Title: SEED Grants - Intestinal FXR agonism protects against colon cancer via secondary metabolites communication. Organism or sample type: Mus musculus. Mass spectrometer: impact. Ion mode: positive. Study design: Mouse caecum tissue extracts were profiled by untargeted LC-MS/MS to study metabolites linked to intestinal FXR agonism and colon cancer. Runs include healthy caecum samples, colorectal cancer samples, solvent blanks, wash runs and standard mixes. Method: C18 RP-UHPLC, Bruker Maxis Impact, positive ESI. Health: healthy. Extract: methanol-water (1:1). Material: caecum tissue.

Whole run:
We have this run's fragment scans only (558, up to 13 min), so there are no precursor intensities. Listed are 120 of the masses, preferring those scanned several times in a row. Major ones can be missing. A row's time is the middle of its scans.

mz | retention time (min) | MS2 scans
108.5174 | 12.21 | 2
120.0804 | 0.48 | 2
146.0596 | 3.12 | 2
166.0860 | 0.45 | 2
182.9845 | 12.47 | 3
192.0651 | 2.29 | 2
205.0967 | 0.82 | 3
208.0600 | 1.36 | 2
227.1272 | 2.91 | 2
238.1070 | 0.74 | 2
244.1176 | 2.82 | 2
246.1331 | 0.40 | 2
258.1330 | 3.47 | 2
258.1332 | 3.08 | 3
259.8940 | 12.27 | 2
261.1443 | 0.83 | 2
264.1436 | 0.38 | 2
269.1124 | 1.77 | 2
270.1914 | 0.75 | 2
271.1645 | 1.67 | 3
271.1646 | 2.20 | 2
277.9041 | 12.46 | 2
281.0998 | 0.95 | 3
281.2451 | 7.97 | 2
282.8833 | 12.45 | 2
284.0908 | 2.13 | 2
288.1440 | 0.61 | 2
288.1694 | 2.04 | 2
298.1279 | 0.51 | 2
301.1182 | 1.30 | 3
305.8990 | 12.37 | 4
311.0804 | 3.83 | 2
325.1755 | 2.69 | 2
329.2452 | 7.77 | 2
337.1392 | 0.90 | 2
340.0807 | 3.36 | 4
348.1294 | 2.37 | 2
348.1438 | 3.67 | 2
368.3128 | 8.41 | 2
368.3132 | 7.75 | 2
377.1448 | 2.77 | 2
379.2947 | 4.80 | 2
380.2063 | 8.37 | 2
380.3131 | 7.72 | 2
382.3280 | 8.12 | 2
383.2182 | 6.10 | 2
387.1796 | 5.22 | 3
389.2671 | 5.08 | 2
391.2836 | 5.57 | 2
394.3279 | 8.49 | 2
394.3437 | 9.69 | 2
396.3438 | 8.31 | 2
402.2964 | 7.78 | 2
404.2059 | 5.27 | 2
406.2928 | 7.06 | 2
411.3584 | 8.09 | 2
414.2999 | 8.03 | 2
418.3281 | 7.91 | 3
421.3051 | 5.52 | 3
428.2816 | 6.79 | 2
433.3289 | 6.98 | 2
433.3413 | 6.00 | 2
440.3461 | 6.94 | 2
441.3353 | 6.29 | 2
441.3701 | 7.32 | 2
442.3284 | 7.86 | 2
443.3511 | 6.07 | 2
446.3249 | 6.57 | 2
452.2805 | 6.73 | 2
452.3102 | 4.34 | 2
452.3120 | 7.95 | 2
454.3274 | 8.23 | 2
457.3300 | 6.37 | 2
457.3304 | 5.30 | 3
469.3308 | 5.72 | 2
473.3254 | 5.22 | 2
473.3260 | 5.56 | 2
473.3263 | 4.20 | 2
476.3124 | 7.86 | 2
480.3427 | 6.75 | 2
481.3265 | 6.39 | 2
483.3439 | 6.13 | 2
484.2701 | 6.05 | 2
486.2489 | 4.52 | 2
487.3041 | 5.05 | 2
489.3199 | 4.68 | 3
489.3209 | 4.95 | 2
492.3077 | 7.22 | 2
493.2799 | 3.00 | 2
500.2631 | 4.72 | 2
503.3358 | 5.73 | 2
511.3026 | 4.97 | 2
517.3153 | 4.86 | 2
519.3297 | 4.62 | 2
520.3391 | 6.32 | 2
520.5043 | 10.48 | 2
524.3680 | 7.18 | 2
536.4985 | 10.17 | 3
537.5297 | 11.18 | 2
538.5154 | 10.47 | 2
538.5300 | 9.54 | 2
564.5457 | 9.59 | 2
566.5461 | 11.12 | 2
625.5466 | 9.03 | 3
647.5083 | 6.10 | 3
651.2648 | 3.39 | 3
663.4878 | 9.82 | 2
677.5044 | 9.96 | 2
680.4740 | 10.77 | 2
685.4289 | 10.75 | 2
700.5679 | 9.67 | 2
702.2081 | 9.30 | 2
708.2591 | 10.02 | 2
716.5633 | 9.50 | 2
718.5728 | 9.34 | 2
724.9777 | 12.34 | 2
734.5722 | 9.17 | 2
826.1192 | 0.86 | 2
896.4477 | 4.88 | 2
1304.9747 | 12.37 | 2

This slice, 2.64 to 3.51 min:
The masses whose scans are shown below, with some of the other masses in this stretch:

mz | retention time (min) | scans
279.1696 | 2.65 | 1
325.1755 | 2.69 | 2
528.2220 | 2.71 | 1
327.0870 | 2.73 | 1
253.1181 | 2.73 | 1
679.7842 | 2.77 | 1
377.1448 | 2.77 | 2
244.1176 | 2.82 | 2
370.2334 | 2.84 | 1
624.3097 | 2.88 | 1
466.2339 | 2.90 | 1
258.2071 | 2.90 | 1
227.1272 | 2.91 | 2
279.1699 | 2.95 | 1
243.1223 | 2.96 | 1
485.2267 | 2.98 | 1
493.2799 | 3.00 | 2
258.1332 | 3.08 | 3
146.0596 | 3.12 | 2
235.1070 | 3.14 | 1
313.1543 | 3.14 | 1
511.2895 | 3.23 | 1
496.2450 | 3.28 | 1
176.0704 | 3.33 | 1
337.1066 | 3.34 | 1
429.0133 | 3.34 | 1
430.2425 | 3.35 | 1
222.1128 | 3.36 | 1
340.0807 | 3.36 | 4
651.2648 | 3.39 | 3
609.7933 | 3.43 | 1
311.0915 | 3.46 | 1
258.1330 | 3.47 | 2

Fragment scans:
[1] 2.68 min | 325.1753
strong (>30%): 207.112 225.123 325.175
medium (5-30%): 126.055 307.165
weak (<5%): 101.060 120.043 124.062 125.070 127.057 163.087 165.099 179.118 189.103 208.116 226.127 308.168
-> Likely formula C16H24N2O5 ([M+H]+, ion C16H25N2O5+). This scan alone may not settle the call. Estimated probability 0.72.
Peak assignments: 325.175 C16H25N2O5+ (precursor); 307.165 C16H23N2O4+ (loss of H2O); 225.123 C11H17N2O3+; 207.112 C11H15N2O2+; 163.087 C9H11N2O+; 126.055 C6H8NO2+; 125.070 C6H9N2O+

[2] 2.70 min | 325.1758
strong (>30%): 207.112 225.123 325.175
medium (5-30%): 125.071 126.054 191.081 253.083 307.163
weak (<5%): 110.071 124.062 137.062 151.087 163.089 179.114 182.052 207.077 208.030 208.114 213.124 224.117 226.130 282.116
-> Tentative composition C16H25N2O5+. This scan alone may not settle the call. Estimated probability 0.73.
Peak assignments: 325.175 C16H25N2O5+ (precursor); 307.163 C16H23N2O4+ (loss of H2O); 225.123 C11H17N2O3+; 207.112 C11H15N2O2+; 191.081 C10H11N2O2+; 126.054 C6H8NO2+; 125.071 C6H9N2O+

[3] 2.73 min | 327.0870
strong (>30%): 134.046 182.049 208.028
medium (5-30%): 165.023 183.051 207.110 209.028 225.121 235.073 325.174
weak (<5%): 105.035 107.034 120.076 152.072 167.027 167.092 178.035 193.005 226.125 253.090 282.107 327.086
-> Likely formula C11H14N6O4S ([M+H]+, ion C11H15N6O4S+). Estimated probability 0.73.
Peak assignments: 327.086 C11H15N6O4S+ (precursor); 253.090 C10H13N4O4+ (loss of CH2N2S); 209.028 C7H5N4O4+; 208.028 C7H6N5OS+; 182.049 C6H8N5S+; 178.035 C6H4N5O2+; 167.027 C7H7N2OS+; 120.076 C3H10N3O2+
Candidates for C11H14N6O4S [M+H]+, with the chance of each: CSc1nc(NC(=O)NC(C(=O)O)C(C)O)c2[nH]cnc2n1: 0.50; none of these: 0.50

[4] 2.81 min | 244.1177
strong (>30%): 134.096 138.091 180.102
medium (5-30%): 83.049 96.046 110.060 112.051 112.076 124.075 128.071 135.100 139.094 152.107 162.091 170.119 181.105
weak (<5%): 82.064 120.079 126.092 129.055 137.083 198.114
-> Likely formula C11H17NO5 ([M+H]+, ion C11H18NO5+). Estimated probability 0.88.
Peak assignments: 180.102 C10H14NO2+ (loss of CH2O2 + H2O); 162.091 C10H12NO+; 152.107 C9H14NO+ (loss of C2H4O4); 138.091 C8H12NO+; 134.096 C9H12N+; 129.055 C6H9O3+; 128.071 C6H10NO2+; 126.092 C7H12NO+; 124.075 C7H10NO+; 120.079 C8H10N+; 112.076 C6H10NO+; 110.060 C6H8NO+; 83.049 C5H7O+; 82.064 C5H8N+

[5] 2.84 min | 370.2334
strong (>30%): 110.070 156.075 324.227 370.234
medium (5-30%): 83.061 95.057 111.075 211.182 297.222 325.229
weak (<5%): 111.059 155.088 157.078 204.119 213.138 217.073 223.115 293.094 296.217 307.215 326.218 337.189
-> Tentative composition C18H32N3O5+. This scan alone may not settle the call. Estimated probability 0.71.
Peak assignments: 370.234 C18H32N3O5+ (precursor); 324.227 C17H30N3O3+ (loss of CH2O2); 156.075 C6H10N3O2+; 110.070 C5H8N3+; 83.061 C4H7N2+

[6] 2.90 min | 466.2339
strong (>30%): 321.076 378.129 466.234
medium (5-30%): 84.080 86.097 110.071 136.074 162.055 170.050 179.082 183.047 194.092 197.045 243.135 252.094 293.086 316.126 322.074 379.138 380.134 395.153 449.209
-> Likely formula C26H31N3O5 ([M+H]+, ion C26H32N3O5+). This scan alone may not settle the call. Estimated probability 0.83.
Peak assignments: 466.234 C26H32N3O5+ (precursor); 449.209 C26H29N2O5+ (loss of NH3); 395.153 C22H23N2O5+ (loss of C4H9N); 378.129 C22H20NO5+ (loss of C4H12N2); 321.076 C19H13O5+; 316.126 C16H18N3O4+; 252.094 C11H14N3O4+; 243.135 C16H19O2+; 194.092 C9H12N3O2+; 179.082 C9H11N2O2+; 162.055 C9H8NO2+; 136.074 C8H10NO+; 110.071 C5H8N3+; 86.097 C5H12N+; 84.080 C5H10N+
Candidates for C26H31N3O5 [M+H]+, with the chance of each: COc1cc2ccc1Oc1cc(ccc1O)C=CC(=O)NCCCCNCCCNC(=O)C=C2: 0.15; COc1cc2ccc1C=CC(=O)NCCCCNCCCNC(=O)C=Cc1ccc(O)c(c1)O2: 0.13; none of these: 0.72

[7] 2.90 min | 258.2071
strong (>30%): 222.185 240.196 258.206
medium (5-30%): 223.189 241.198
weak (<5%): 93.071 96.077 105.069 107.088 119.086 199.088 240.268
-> Likely formula C14H27NO3 ([M+H]+, ion C14H28NO3+). Estimated probability 0.90.
Peak assignments: 258.206 C14H28NO3+ (precursor); 240.196 C14H26NO2+ (loss of H2O); 222.185 C14H24NO+ (loss of 2 H2O)
Candidates for C14H27NO3 [M+H]+, with the chance of each: CC1NC(CCCCCCCC(=O)O)CCC1O: 0.12; none of these: 0.88

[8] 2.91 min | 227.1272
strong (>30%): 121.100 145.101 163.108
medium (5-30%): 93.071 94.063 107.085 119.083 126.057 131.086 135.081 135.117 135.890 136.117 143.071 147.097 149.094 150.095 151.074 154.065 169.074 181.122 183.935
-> Likely formula C12H18O4 ([M+H]+, ion C12H19O4+). Estimated probability 0.88.
Peak assignments: 181.122 C11H17O2+ (loss of CH2O2); 151.074 C9H11O2+ (loss of C3H8O2); 149.094 C10H13O+ (loss of C2H6O3); 145.101 C11H13+; 143.071 C7H11O3+ (loss of C5H8O); 135.117 C10H15+ (loss of C2H4O4); 131.086 C10H11+; 121.100 C9H13+; 107.085 C8H11+
Candidates for C12H18O4 [M+H]+, with the chance of each: 12-hydroxyjasmonic acid, O=C(O)CC1CCC(=O)C1CC=CCCO: 0.15; 5-[4-(5-oxooxolan-2-yl)butyl]oxolan-2-one, O=C1CCC(CCCCC2CCC(=O)O2)O1: 0.10; 3-(2-oxo-1-oxaspiro[4.5]decan-4-yl)propanoic acid, O=C(O)CCC1CC(=O)OC12CCCCC2: 0.03; none of these: 0.72

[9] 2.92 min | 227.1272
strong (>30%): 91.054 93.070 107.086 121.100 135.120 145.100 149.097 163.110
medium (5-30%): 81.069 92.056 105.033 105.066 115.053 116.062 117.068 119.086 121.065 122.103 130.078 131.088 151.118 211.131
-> Likely formula C12H18O4 ([M+H]+, ion C12H19O4+). Estimated probability 0.89.
Peak assignments: 163.110 C11H15O+ (loss of CH2O2 + H2O); 145.100 C11H13+; 121.100 C9H13+; 121.065 C8H9O+; 119.086 C9H11+; 117.068 C9H9+; 115.053 C9H7+; 107.086 C8H11+; 105.033 C7H5O+; 93.070 C7H9+; 91.054 C7H7+; 81.069 C6H9+
Candidates for C12H18O4 [M+H]+, with the chance of each: 12-hydroxyjasmonic acid, O=C(O)CC1CCC(=O)C1CC=CCCO: 0.15; 5-[4-(5-oxooxolan-2-yl)butyl]oxolan-2-one, O=C1CCC(CCCCC2CCC(=O)O2)O1: 0.10; 3-(2-oxo-1-oxaspiro[4.5]decan-4-yl)propanoic acid, O=C(O)CCC1CC(=O)OC12CCCCC2: 0.03; none of these: 0.72

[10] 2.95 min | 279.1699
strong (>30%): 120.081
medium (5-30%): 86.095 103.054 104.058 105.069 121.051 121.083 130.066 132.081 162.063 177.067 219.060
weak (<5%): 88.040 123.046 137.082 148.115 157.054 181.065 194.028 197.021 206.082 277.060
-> Tentatively Phenylalanylisoleucine, CCC(C)C(NC(=O)C(N)Cc1ccccc1)C(=O)O or a related isomer (C15H22N2O3, [M+H]+). Estimated probability 0.56. Class: Carboxylic acids and derivatives.
Peak assignments: 132.081 C9H10N+; 120.081 C8H10N+; 105.069 C8H9+; 103.054 C8H7+; 88.040 C3H6NO2+; 86.095 C5H12N+

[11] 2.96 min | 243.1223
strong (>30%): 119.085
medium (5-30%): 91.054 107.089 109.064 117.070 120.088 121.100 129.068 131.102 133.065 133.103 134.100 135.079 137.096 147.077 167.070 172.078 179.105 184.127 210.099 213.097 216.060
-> Composition C12H19O5+; not identified further. This ion alone may not settle the call. Estimated probability 0.93.
Peak assignments: 179.105 C11H15O2+ (loss of CH2O2 + H2O); 167.070 C9H11O3+ (loss of C3H8O2); 137.096 C9H13O+; 135.079 C9H11O+; 133.065 C9H9O+; 129.068 C10H9+; 121.100 C9H13+; 119.085 C9H11+; 117.070 C9H9+; 109.064 C7H9O+; 91.054 C7H7+

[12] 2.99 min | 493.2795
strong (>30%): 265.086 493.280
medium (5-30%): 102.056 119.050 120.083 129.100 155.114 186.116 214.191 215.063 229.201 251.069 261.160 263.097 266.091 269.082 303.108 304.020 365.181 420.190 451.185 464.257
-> Tentatively O=C1C2c3cc(ccc3OC2c2ccc(O)cc2)C2CC(O)=NCCCN1CCCCNCCCN2 or a related isomer (C28H36N4O4, [M+H]+). This scan alone may not settle the call. Estimated probability 0.50.
Peak assignments: 493.280 C28H37N4O4+ (precursor); 420.190 C24H26N3O4+ (loss of C4H11N); 365.181 C22H25N2O3+; 269.082 C17H9N4+; 265.086 C17H13O3+; 251.069 C16H11O3+; 229.201 C11H25N4O+; 214.191 C11H24N3O+; 129.100 C6H13N2O+; 119.050 C8H7O+; 102.056 C4H8NO2+
Candidates for C28H36N4O4 [M+H]+, with the chance of each: O=C1C2c3cc(ccc3OC2c2ccc(O)cc2)C2CC(O)=NCCCN1CCCCNCCCN2: 0.28; O=C1CC2NCCCNCCCCN(CCCN1)C(=O)C=Cc1ccc(O)c(c1)Oc1ccc2cc1: 0.10; O=C1CC2NCCCNCCCCN(CCCN1)C(=O)C1c3c(cccc32)OC1c1ccc(O)cc1: 0.09; O=C1CC2NCCCCNCCCN(CCCN1)C(=O)C1c3cc2ccc3OC1c1ccc(O)cc1: 0.05; none of these: 0.48

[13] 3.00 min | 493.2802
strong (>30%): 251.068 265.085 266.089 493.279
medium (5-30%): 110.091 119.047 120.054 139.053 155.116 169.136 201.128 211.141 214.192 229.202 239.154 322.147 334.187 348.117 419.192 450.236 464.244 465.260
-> Likely formula C28H36N4O4 ([M+H]+, ion C28H37N4O4+). This scan alone may not settle the call. Estimated probability 0.86.
Peak assignments: 493.279 C28H37N4O4+ (precursor); 450.236 C26H32N3O4+ (loss of C2H5N); 419.192 C25H27N2O4+ (loss of C3H10N2); 265.085 C17H13O3+; 251.068 C16H11O3+; 239.154 C16H19N2+; 229.202 C11H25N4O+; 211.141 C11H19N2O2+; 201.128 C14H17O+; 155.116 C8H15N2O+; 139.053 C11H7+; 120.054 C6H6N3+
Candidates for C28H36N4O4 [M+H]+, with the chance of each: O=C1C2c3cc(ccc3OC2c2ccc(O)cc2)C2CC(O)=NCCCN1CCCCNCCCN2: 0.22; O=C1CC2NCCCNCCCCN(CCCN1)C(=O)C=Cc1ccc(O)c(c1)Oc1ccc2cc1: 0.12; O=C1CC2NCCCNCCCCN(CCCN1)C(=O)C1c3c(cccc32)OC1c1ccc(O)cc1: 0.12; none of these: 0.54

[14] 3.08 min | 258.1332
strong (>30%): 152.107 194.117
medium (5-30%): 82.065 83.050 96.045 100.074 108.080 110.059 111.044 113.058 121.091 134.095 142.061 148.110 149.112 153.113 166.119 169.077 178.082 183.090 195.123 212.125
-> Tentative composition C12H20NO5+. Estimated probability 0.52.
Peak assignments: 212.125 C11H18NO3+ (loss of CH2O2); 194.117 C11H16NO2+ (loss of CH2O2 + H2O); 152.107 C9H14NO+; 148.110 C10H14N+; 134.095 C9H12N+; 113.058 C6H9O2+; 111.044 C6H7O2+; 110.059 C6H8NO+; 108.080 C7H10N+; 100.074 C5H10NO+; 96.045 C5H6NO+; 83.050 C5H7O+; 82.065 C5H8N+

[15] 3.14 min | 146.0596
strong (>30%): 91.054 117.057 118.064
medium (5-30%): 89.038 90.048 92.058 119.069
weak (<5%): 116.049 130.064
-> Composition C9H8NO+; not identified further. Estimated probability 1.00.
Peak assignments: 118.064 C8H8N+ (loss of CO); 91.054 C7H7+ (loss of C2HNO); 89.038 C7H5+ (loss of C2H3NO)

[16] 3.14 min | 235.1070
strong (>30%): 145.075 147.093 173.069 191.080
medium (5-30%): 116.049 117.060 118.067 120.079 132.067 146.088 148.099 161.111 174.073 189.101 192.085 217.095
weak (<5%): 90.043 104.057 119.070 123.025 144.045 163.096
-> Tentatively 4-(2-hydroxyethyl)-6,7-dimethyl-1H-quinoxaline-2,3-dione, Cc1cc2[nH]c(=O)c(=O)n(CCO)c2cc1C (C12H14N2O3, [M+H]+). Estimated probability 0.55.
Peak assignments: 217.095 C12H13N2O2+ (loss of H2O); 191.080 C10H11N2O2+ (loss of C2H4O); 189.101 C11H13N2O+ (loss of CH2O2); 173.069 C10H9N2O+ (loss of C2H6O2); 145.075 C9H9N2+ (loss of C3H6O3); 120.079 C8H10N+; 116.049 C8H6N+
Candidates for C12H14N2O3 [M+H]+, with the chance of each: 4-(2-hydroxyethyl)-6,7-dimethyl-1H-quinoxaline-2,3-dione, Cc1cc2[nH]c(=O)c(=O)n(CCO)c2cc1C: 0.55; none of these: 0.45

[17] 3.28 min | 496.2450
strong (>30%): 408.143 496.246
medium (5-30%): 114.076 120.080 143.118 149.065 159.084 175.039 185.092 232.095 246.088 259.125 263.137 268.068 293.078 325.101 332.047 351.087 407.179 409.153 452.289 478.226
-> Likely formula C27H33N3O6 ([M+H]+, ion C27H34N3O6+). This scan alone may not settle the call. Estimated probability 0.84.
Peak assignments: 496.246 C27H34N3O6+ (precursor); 478.226 C27H32N3O5+ (loss of H2O); 408.143 C23H22NO6+ (loss of C4H12N2); 407.179 C25H27O5+ (loss of C2H7N3O); 351.087 C20H15O6+; 325.101 C19H17O5+; 268.068 C14H10N3O3+; 263.137 C14H19N2O3+; 259.125 C11H19N2O5+; 232.095 C13H14NO3+; 185.092 C8H13N2O3+; 175.039 C10H7O3+; 143.118 C7H15N2O+; 120.080 C8H10N+
Candidates for C27H33N3O6 [M+H]+, with the chance of each: COc1ccc2cc1Oc1cc(cc(OC)c1O)C=CC(=O)NCCCCNCCCNC(=O)C=C2: 0.06; COc1cc2ccc1Oc1cc(cc(OC)c1O)C=CC(=O)NCCCCNCCCNC(=O)C=C2 (in silico): 0.04; COc1c2ccc(c1OC)Oc1cc(ccc1O)C=CC(=O)NCCCNCCCCNC(=O)C=C2: 0.03; none of these: 0.87

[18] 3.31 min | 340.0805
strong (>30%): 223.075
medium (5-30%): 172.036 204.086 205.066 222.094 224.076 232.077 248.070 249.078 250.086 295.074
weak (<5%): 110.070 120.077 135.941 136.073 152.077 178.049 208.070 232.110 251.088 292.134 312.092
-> Likely formula C18H13NO6 ([M+H]+, ion C18H14NO6+). Estimated probability 0.91.
Peak assignments: 250.086 C16H12NO2+ (loss of C2H2O4); 248.070 C16H10NO2+ (loss of C2H4O4); 223.075 C15H11O2+; 172.036 C10H6NO2+
Candidates for C18H13NO6 [M+H]+, with the chance of each: 3,4-bis(4-hydroxyphenyl)-1H-pyrrole-2,5-dicarboxylic acid, O=C(O)c1[nH]c(C(=O)O)c(-c2ccc(O)cc2)c1-c1ccc(O)cc1: 0.38; 3,4-bis(3-hydroxyphenyl)-1H-pyrrole-2,5-dicarboxylic acid, O=C(O)c1[nH]c(C(=O)O)c(-c2cccc(O)c2)c1-c1cccc(O)c1: 0.12; O=C(O)c1ccc2nc(C(=O)O)cc(Cc3ccc(O)c(O)c3)c2c1: 0.11; O=C(O)c1cc2cc(O)c(O)cc2c(Cc2ccc3c(c2)OCO3)n1: 0.04; O=C(O)c1ccc2c(c1)C(=O)N(C(Cc1ccccc1)C(=O)O)C2=O: 0.03; none of these: 0.32

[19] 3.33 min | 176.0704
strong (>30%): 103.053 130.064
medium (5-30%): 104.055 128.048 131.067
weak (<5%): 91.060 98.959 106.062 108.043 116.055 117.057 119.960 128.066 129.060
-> [M+H]+ of Indole-3-acetic acid (C10H9NO2); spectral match. C(C(=O)O)c1c[nH]c2ccccc12. Compound class: Indoles and derivatives.
Peak assignments: 130.064 C9H8N+ indolylmethyl (quinolinium); 128.048 C9H6N+ (loss of CH4O2); 103.053 C8H7+ (loss of C2H3NO2)

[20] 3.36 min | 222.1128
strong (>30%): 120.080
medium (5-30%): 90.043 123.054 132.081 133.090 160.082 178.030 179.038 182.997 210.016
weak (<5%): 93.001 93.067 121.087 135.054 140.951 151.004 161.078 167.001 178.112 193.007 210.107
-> Likely formula C12H15NO3 ([M+H]+, ion C12H16NO3+). This scan alone may not settle the call. Estimated probability 0.83.
Peak assignments: 132.081 C9H10N+ (loss of C3H6O3); 120.080 C8H10N+
Candidates for C12H15NO3 [M+H]+, with the chance of each: 3-phenyl-2-(propanoylamino)propanoic acid, CCC(=O)NC(Cc1ccccc1)C(=O)O: 0.19; none of these: 0.81

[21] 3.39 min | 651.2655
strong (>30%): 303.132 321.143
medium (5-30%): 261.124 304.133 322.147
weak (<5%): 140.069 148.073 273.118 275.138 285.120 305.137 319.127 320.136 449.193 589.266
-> Tentative composition C33H39N4O10+. Estimated probability 0.64.
Peak assignments: 589.266 C32H37N4O7+ (loss of CH2O3); 320.136 C19H18N3O2+; 319.127 C16H19N2O5+; 303.132 C16H19N2O4+

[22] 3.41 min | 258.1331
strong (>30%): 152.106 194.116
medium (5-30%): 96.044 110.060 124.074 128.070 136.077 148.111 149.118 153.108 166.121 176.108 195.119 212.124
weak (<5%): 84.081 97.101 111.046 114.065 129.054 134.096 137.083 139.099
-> Likely formula C12H19NO5 ([M+H]+, ion C12H20NO5+). Estimated probability 0.71.
Peak assignments: 212.124 C11H18NO3+ (loss of CH2O2); 194.116 C11H16NO2+ (loss of CH2O2 + H2O); 166.121 C10H16NO+ (loss of C2H4O4); 152.106 C9H14NO+; 149.118 C7H17O3+; 148.111 C10H14N+; 136.077 C8H10NO+; 134.096 C9H12N+; 129.054 C6H9O3+; 128.070 C6H10NO2+; 124.074 C7H10NO+; 110.060 C6H8NO+; 96.044 C5H6NO+; 84.081 C5H10N+

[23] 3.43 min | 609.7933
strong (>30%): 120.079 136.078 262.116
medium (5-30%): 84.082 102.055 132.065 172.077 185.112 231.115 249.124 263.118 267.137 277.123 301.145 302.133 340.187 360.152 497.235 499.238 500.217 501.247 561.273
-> Fragments with one fitting formula: 102.055 C4H8NO2+, 84.082 C5H10N+. Formula: undetermined. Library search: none.

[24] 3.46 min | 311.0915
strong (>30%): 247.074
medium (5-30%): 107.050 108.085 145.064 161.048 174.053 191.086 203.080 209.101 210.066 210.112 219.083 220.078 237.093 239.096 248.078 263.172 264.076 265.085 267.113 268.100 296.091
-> Composition C18H15O5+; not identified further. This scan alone may not settle the call. Estimated probability 0.96.
Peak assignments: 265.085 C17H13O3+ (loss of CH2O2); 247.074 C17H11O2+ (loss of CH2O2 + H2O); 191.086 C15H11+; 145.064 C10H9O+; 107.050 C7H7O+

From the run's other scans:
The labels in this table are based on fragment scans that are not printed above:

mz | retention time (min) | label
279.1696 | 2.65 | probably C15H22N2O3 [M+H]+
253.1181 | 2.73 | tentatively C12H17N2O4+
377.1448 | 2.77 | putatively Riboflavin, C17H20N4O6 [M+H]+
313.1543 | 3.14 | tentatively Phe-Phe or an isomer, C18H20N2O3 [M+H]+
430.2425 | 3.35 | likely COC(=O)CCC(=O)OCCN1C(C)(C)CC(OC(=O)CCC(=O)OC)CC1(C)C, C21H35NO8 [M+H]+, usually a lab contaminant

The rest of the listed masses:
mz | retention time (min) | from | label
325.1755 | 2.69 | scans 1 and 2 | probably C16H24N2O5 [M+H]+
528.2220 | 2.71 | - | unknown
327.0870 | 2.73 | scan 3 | probably C11H14N6O4S [M+H]+
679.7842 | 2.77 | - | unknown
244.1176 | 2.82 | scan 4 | probably C11H17NO5 [M+H]+
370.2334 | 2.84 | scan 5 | tentatively C18H32N3O5+
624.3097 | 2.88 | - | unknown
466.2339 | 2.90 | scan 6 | probably C26H31N3O5 [M+H]+
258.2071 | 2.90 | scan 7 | probably C14H27NO3 [M+H]+
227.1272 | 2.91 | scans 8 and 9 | probably C12H18O4 [M+H]+
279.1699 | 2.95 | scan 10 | tentatively Phenylalanylisoleucine or an isomer, C15H22N2O3 [M+H]+
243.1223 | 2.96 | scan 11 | probably C12H19O5+
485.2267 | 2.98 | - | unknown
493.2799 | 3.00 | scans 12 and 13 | tentatively O=C1C2c3cc(ccc3OC2c2ccc(O)cc2)C2CC(O)=NCCCN1CCCCNCCCN2 or an isomer, C28H36N4O4 [M+H]+
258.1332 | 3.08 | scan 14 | tentatively C12H20NO5+
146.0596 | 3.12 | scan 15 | C9H8NO+
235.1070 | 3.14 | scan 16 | tentatively 4-(2-hydroxyethyl)-6,7-dimethyl-1H-quinoxaline-2,3-dione, C12H14N2O3 [M+H]+
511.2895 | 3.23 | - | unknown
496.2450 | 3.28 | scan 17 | probably C27H33N3O6 [M+H]+
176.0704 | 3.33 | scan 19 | putatively Indole-3-acetic acid, C10H9NO2 [M+H]+
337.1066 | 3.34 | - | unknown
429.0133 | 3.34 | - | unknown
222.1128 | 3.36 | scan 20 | probably C12H15NO3 [M+H]+
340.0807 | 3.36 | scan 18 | probably C18H13NO6 [M+H]+
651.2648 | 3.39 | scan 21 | tentatively C33H39N4O10+
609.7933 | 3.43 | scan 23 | unknown
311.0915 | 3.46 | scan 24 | probably C18H15O5+
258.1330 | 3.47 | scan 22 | probably C12H19NO5 [M+H]+